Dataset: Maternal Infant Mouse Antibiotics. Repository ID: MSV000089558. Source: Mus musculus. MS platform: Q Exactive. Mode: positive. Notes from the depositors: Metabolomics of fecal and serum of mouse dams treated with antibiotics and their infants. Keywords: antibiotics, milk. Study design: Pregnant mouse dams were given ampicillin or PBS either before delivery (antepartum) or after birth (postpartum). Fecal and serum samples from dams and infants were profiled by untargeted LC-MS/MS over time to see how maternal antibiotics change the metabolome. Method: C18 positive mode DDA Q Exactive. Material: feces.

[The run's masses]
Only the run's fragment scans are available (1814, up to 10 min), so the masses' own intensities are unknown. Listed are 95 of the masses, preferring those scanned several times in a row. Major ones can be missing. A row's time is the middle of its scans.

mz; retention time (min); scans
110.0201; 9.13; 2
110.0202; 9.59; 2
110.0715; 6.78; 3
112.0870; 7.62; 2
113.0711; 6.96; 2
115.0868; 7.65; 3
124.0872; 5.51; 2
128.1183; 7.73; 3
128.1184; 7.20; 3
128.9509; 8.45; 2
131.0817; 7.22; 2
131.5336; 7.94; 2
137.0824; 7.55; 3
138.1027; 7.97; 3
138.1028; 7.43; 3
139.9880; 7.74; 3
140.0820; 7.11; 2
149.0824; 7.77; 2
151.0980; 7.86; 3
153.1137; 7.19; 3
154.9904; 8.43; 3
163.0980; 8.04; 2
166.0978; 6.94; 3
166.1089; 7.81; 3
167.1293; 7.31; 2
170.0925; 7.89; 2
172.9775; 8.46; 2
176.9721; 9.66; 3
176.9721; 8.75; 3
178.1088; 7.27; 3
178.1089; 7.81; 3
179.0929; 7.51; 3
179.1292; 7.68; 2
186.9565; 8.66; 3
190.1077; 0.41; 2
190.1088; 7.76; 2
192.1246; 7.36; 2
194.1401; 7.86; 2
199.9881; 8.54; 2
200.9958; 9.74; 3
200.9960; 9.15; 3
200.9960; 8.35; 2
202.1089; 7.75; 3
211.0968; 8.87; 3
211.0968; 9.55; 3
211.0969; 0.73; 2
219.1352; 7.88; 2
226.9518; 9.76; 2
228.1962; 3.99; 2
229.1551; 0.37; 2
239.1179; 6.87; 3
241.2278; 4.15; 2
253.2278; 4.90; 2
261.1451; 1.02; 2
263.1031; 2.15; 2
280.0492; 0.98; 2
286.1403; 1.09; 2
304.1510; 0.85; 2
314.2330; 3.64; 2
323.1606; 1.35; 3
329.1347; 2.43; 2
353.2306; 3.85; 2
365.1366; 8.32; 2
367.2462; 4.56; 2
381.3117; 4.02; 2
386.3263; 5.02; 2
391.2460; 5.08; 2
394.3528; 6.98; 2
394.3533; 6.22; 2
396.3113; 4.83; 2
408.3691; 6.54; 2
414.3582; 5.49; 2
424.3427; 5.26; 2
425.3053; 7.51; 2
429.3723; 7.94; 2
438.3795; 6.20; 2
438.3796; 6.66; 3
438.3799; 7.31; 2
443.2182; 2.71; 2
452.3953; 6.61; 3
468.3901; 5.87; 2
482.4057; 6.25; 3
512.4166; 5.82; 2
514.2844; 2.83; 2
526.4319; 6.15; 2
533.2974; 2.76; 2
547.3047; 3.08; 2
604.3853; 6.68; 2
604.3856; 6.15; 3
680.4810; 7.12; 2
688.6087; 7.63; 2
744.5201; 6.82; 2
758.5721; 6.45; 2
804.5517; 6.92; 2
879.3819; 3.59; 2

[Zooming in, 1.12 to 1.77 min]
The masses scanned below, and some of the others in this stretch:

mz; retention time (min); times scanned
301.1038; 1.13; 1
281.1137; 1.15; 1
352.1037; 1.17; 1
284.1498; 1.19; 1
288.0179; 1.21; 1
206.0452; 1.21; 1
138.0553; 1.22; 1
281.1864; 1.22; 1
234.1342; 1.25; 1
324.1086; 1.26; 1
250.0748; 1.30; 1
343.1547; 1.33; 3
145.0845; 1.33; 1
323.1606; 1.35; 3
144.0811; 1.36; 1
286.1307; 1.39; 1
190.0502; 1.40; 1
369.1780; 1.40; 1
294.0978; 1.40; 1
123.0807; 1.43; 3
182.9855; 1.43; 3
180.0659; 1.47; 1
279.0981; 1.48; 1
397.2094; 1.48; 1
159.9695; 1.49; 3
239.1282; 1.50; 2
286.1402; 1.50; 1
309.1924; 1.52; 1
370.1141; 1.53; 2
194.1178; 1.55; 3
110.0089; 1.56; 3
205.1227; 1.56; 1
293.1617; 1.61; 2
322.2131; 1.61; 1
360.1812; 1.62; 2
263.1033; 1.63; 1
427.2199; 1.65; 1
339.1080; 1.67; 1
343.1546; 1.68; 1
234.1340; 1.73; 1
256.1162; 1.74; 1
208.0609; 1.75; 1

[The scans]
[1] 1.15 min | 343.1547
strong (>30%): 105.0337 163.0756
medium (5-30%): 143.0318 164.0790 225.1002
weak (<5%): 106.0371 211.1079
[M+H]+ of C20H22O5; a weak lead is Di(propylene glycol) dibenzoate, CC(COCC(C)OC(=O)c1ccccc1)OC(=O)c1ccccc1 or something close to it. This scan alone may not settle the call.
Possible structures for C20H22O5 [M+H]+ (probability):
- Di(propylene glycol) dibenzoate, CC(COCC(C)OC(=O)c1ccccc1)OC(=O)c1ccccc1: 0.39
- 2-(2-benzoyloxypropoxy)propyl benzoate, CC(COC(=O)c1ccccc1)OCC(C)OC(=O)c1ccccc1: 0.22
- 3-(3-benzoyloxypropoxy)propyl benzoate, O=C(OCCCOCCCOC(=O)c1ccccc1)c1ccccc1: 0.10
- 3-(2-benzoyloxypropoxy)propyl benzoate, CC(COCCCOC(=O)c1ccccc1)OC(=O)c1ccccc1: 0.03
- something else: 0.26
Peak assignments:
- m/z 163.0756 C10H11O2+
- m/z 105.0337 C7H5O+

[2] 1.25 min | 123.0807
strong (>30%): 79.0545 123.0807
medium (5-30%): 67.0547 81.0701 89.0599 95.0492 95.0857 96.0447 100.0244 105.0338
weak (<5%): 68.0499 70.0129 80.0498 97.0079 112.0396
Ion C8H11O+, likely [M+H]+ of C8H10O; structure open.
Possible structures for C8H10O [M+H]+ (probability):
- 2-Phenylethanol, OCCc1ccccc1: 0.12
- 1-Phenylethanol, CC(O)c1ccccc1: 0.05
- 2-Ethylphenol, CCc1ccccc1O: 0.05
- something else: 0.78
Peak assignments:
- m/z 123.0807 precursor
- m/z 95.0857 C7H11+ loss of CO
- m/z 95.0492 C6H7O+ loss of C2H4
- m/z 81.0701 C6H9+ loss of C2H2O
- m/z 79.0545 C6H7+ loss of C2H4O
- m/z 67.0547 C5H7+ loss of C3H4O

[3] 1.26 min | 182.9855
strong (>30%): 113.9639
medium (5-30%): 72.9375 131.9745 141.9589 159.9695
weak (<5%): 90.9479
Likely inorganic or metal-containing ion.

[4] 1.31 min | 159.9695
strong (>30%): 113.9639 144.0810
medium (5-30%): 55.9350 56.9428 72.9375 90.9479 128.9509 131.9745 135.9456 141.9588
Likely inorganic or metal-containing ion.

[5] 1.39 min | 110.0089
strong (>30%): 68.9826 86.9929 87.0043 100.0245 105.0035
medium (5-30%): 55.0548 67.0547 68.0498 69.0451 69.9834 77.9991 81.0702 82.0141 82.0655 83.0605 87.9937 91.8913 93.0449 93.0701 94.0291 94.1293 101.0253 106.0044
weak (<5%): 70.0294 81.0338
Reads as magnesium adduct ion (MgC3H4NO2+).

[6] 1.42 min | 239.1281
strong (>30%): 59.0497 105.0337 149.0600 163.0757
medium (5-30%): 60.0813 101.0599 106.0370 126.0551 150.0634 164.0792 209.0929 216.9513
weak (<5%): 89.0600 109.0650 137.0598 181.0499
Ion C13H19O4+, likely [M+H]+ of C13H18O4; structure open.
Peak assignments:
- m/z 181.0499 C9H9O4+ loss of C4H10
- m/z 163.0757 C10H11O2+ loss of C3H8O2
- m/z 149.0600 C9H9O2+ loss of C4H10O2
- m/z 137.0598 C8H9O2+
- m/z 109.0650 C7H9O+
- m/z 105.0337 C7H5O+
- m/z 101.0599 C5H9O2+
- m/z 89.0600 C4H9O2+
- m/z 59.0497 C3H7O+

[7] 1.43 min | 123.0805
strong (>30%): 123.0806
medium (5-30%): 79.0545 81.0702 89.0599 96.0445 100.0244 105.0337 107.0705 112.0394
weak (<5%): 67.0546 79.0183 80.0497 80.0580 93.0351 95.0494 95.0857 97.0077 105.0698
Ion C8H11O+, likely [M+H]+ of C8H10O; structure open.

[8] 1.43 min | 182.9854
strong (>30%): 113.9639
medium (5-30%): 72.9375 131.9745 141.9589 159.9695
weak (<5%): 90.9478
Likely inorganic or metal-containing ion.

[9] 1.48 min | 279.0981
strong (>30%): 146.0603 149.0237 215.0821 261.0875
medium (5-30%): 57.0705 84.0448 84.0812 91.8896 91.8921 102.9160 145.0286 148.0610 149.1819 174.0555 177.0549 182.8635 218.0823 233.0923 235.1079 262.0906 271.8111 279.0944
Ion C13H15N2O5+, likely [M+H]+ of C13H14N2O5; structure open. Likely class: Carboxylic acids and derivatives.
Possible structures for C13H14N2O5 [M+H]+ (probability):
- O=C(Cc1c[nH]c2cc(O)ccc12)NC(CO)C(=O)O (in silico): 0.06
- O=C(Cc1c[nH]c2ccc(O)cc12)NC(CO)C(=O)O (in silico): 0.04
- something else: 0.90
Peak assignments:
- m/z 261.0875 C13H13N2O4+ loss of H2O
- m/z 235.1079 C12H15N2O3+ loss of CO2
- m/z 233.0923 C12H13N2O3+ loss of CH2O2
- m/z 218.0823 C12H12NO3+ loss of CH3NO2
- m/z 215.0821 C12H11N2O2+ loss of CH2O2 + H2O
- m/z 177.0549 C10H9O3+
- m/z 174.0555 C10H8NO2+
- m/z 149.0237 C8H5O3+
- m/z 148.0610 C5H10NO4+
- m/z 146.0603 C9H8NO+
- m/z 145.0286 C9H5O2+
- m/z 84.0812 C5H10N+
- m/z 84.0448 C4H6NO+
- m/z 57.0705 C4H9+

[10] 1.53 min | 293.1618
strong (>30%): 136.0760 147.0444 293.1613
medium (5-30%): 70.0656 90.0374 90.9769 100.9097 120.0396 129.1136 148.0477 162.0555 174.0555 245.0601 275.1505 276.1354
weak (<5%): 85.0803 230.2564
Ion C14H21N4O3+, likely [M+H]+ of C14H20N4O3; structure open. This scan alone may not settle the call.
Possible structures for C14H20N4O3 [M+H]+ (probability):
- N=C(N)NCC(O)CCNC(=O)C=Cc1ccc(O)cc1: 0.32
- NC(N)=NCCC(O)CNC(=O)C=Cc1ccc(O)cc1: 0.06
- something else: 0.62
Peak assignments:
- m/z 293.1613 precursor
- m/z 276.1354 C14H18N3O3+ loss of NH3
- m/z 275.1505 C14H19N4O2+ loss of H2O
- m/z 174.0555 C10H8NO2+
- m/z 162.0555 C9H8NO2+
- m/z 147.0444 C9H7O2+
- m/z 136.0760 C8H10NO+
- m/z 129.1136 C5H13N4+
- m/z 70.0656 C4H8N+

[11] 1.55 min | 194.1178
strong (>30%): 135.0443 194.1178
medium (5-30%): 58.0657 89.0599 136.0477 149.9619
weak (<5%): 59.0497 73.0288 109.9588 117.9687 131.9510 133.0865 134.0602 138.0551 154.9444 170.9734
Best ion formula, uncertain: C11H16NO2+.
Possible structures for C11H16NO2 [M]+ (probability):
- (3-carboxyphenyl)methyl-trimethylazanium, C[N+](C)(C)Cc1cccc(C(=O)O)c1: 0.37
- (4-carboxyphenyl)methyl-trimethylazanium, C[N+](C)(C)Cc1ccc(C(=O)O)cc1: 0.05
- something else: 0.58
Peak assignments:
- m/z 194.1178 precursor
- m/z 138.0551 C7H8NO2+ loss of C4H8
- m/z 135.0443 C8H7O2+ loss of C3H9N
- m/z 134.0602 C8H8NO+ loss of C3H8O
- m/z 73.0288 C3H5O2+
- m/z 59.0497 C3H7O+
- m/z 58.0657 C3H8N+

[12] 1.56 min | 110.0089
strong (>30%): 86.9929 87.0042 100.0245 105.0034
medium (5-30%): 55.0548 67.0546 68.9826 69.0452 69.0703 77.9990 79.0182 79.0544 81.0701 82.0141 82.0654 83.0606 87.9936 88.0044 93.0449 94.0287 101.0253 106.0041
Reads as magnesium adduct ion (MgC3H4NO2+).

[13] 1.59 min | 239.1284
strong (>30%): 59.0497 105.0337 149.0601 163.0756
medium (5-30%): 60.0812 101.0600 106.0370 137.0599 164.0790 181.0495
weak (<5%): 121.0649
Ion C13H19O4+, likely [M+H]+ of C13H18O4; structure open.
Peak assignments:
- m/z 181.0495 C9H9O4+ loss of C4H10
- m/z 163.0756 C10H11O2+ loss of C3H8O2
- m/z 149.0601 C9H9O2+ loss of C4H10O2
- m/z 137.0599 C8H9O2+
- m/z 121.0649 C8H9O+
- m/z 105.0337 C7H5O+
- m/z 101.0600 C5H9O2+
- m/z 59.0497 C3H7O+

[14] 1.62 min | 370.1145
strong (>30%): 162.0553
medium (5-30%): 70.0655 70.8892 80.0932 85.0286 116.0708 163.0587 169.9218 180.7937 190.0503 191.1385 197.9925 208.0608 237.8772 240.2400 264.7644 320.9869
Ion C16H20NO9+, likely [M+H]+ of C16H19NO9; structure open. This scan alone may not settle the call.
Possible structures for C16H19NO9 [M+H]+ (probability):
- 7-hydroxy-2-oxindole-3-acetic acid beta-glucoside, O=C(O)CC1C(=O)Nc2c(OC3OC(CO)C(O)C(O)C3O)cccc21: 0.13
- something else: 0.87
Peak assignments:
- m/z 208.0608 C10H10NO4+
- m/z 190.0503 C10H8NO3+
- m/z 162.0553 C9H8NO2+
- m/z 116.0708 C5H10NO2+
- m/z 85.0286 C4H5O2+
- m/z 70.0655 C4H8N+

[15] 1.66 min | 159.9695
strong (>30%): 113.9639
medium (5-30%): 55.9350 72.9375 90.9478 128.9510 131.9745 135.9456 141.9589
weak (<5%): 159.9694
Likely inorganic or metal-containing ion.

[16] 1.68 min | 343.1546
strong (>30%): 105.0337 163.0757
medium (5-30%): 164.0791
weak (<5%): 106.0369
[M+H]+ of C20H22O5; best candidate, uncertain: Di(propylene glycol) dibenzoate, CC(COCC(C)OC(=O)c1ccccc1)OC(=O)c1ccccc1. Likely class: Benzene and substituted derivatives.
Possible structures for C20H22O5 [M+H]+ (probability):
- Di(propylene glycol) dibenzoate, CC(COCC(C)OC(=O)c1ccccc1)OC(=O)c1ccccc1: 0.61
- 2-(2-benzoyloxypropoxy)propyl benzoate, CC(COC(=O)c1ccccc1)OCC(C)OC(=O)c1ccccc1: 0.11
- 3-(3-benzoyloxypropoxy)propyl benzoate, O=C(OCCCOCCCOC(=O)c1ccccc1)c1ccccc1: 0.10
- 2-(1-benzoyloxypropan-2-yloxy)propyl benzoate, CC(COC(=O)c1ccccc1)OC(C)COC(=O)c1ccccc1: 0.09
- something else: 0.09
Peak assignments:
- m/z 163.0757 C10H11O2+
- m/z 105.0337 C7H5O+

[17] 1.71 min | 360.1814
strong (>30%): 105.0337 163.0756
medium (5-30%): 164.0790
[M+NH4]+ of C20H22O5; best candidate, uncertain: Di(propylene glycol) dibenzoate, CC(COCC(C)OC(=O)c1ccccc1)OC(=O)c1ccccc1. Likely class: Benzene and substituted derivatives.
Possible structures for C20H22O5 [M+NH4]+ (probability):
- Di(propylene glycol) dibenzoate, CC(COCC(C)OC(=O)c1ccccc1)OC(=O)c1ccccc1: 0.63
- 2-(2-benzoyloxypropoxy)propyl benzoate, CC(COC(=O)c1ccccc1)OCC(C)OC(=O)c1ccccc1: 0.14
- 2-(1-benzoyloxypropan-2-yloxy)propyl benzoate, CC(COC(=O)c1ccccc1)OC(C)COC(=O)c1ccccc1: 0.06
- 3-(3-benzoyloxypropoxy)propyl benzoate, O=C(OCCCOCCCOC(=O)c1ccccc1)c1ccccc1: 0.04
- something else: 0.13
Peak assignments:
- m/z 163.0756 C10H11O2+
- m/z 105.0337 C7H5O+

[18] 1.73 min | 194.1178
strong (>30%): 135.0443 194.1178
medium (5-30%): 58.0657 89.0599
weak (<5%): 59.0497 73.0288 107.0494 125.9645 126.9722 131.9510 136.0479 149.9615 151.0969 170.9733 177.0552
Best ion formula, uncertain: C11H16NO2+.
Possible structures for C11H16NO2 [M]+ (probability):
- (3-carboxyphenyl)methyl-trimethylazanium, C[N+](C)(C)Cc1cccc(C(=O)O)c1: 0.37
- (4-carboxyphenyl)methyl-trimethylazanium, C[N+](C)(C)Cc1ccc(C(=O)O)cc1: 0.05
- something else: 0.58
Peak assignments:
- m/z 194.1178 precursor
- m/z 135.0443 C8H7O2+ loss of C3H9N
- m/z 107.0494 C7H7O+ loss of C4H9NO
- m/z 73.0288 C3H5O2+
- m/z 59.0497 C3H7O+
- m/z 58.0657 C3H8N+

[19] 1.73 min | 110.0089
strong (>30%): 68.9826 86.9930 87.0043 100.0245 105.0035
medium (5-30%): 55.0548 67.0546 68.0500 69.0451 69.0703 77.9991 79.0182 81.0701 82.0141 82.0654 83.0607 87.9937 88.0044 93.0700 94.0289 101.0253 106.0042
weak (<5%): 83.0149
Reads as magnesium adduct ion (MgC3H4NO2+).

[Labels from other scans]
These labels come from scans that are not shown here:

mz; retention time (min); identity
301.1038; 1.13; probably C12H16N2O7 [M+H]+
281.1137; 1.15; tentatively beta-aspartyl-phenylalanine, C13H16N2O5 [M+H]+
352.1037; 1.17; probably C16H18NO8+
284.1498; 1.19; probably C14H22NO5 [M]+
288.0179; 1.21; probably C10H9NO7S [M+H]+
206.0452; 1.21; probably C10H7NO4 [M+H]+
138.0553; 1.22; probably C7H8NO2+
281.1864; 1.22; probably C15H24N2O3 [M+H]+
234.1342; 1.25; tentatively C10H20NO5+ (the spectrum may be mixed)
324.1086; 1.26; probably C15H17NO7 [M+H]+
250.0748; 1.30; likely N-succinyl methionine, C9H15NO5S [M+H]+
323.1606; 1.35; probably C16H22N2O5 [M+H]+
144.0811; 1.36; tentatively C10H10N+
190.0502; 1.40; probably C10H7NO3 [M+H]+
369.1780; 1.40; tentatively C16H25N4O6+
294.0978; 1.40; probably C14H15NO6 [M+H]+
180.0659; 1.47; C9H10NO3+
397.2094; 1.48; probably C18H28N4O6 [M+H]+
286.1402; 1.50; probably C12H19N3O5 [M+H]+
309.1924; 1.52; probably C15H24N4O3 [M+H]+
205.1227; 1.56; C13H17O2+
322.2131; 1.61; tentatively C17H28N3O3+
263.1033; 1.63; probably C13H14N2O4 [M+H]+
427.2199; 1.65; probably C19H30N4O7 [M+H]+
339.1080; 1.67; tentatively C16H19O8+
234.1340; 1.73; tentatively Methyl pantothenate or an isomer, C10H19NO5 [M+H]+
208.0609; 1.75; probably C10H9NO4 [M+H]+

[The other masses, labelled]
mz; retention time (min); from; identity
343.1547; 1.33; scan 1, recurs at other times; tentatively Di(propylene glycol) dibenzoate or an isomer, C20H22O5 [M+H]+, usually a lab contaminant (perhaps background, or a peak's tail)
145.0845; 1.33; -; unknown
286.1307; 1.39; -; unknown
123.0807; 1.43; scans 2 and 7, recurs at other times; probably C8H10O [M+H]+ (perhaps background, or a peak's tail)
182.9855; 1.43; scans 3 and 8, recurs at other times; probably an inorganic or metal-containing ion (perhaps background, or a peak's tail)
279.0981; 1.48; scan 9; probably C13H14N2O5 [M+H]+
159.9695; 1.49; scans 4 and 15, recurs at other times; probably an inorganic or metal-containing ion (perhaps background, or a peak's tail)
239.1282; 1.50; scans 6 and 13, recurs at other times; probably C13H18O4 [M+H]+ (perhaps background, or a peak's tail)
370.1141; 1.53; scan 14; probably C16H19NO9 [M+H]+
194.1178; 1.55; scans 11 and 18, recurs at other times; tentatively C11H16NO2+ (perhaps background, or a peak's tail)
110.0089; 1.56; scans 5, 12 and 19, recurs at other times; probably a magnesium adduct ion (perhaps background, or a peak's tail)
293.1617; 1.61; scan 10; probably C14H20N4O3 [M+H]+
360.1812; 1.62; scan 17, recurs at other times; tentatively Di(propylene glycol) dibenzoate, C20H22O5 [M+NH4]+, usually a lab contaminant (perhaps background, or a peak's tail)
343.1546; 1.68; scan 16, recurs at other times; tentatively Di(propylene glycol) dibenzoate, C20H22O5 [M+H]+, usually a lab contaminant (perhaps background, or a peak's tail)
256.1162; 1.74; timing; probably [M+Na]+ of the molecule that gives 234.1340 (tentatively Methyl pantothenate or an isomer)

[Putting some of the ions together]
- At 1.73 min, 2 masses probably come from one molecule, tentatively Methyl pantothenate or an isomer (C10H19NO5): 234.1340 [M+H]+ and 256.1162 [M+Na]+.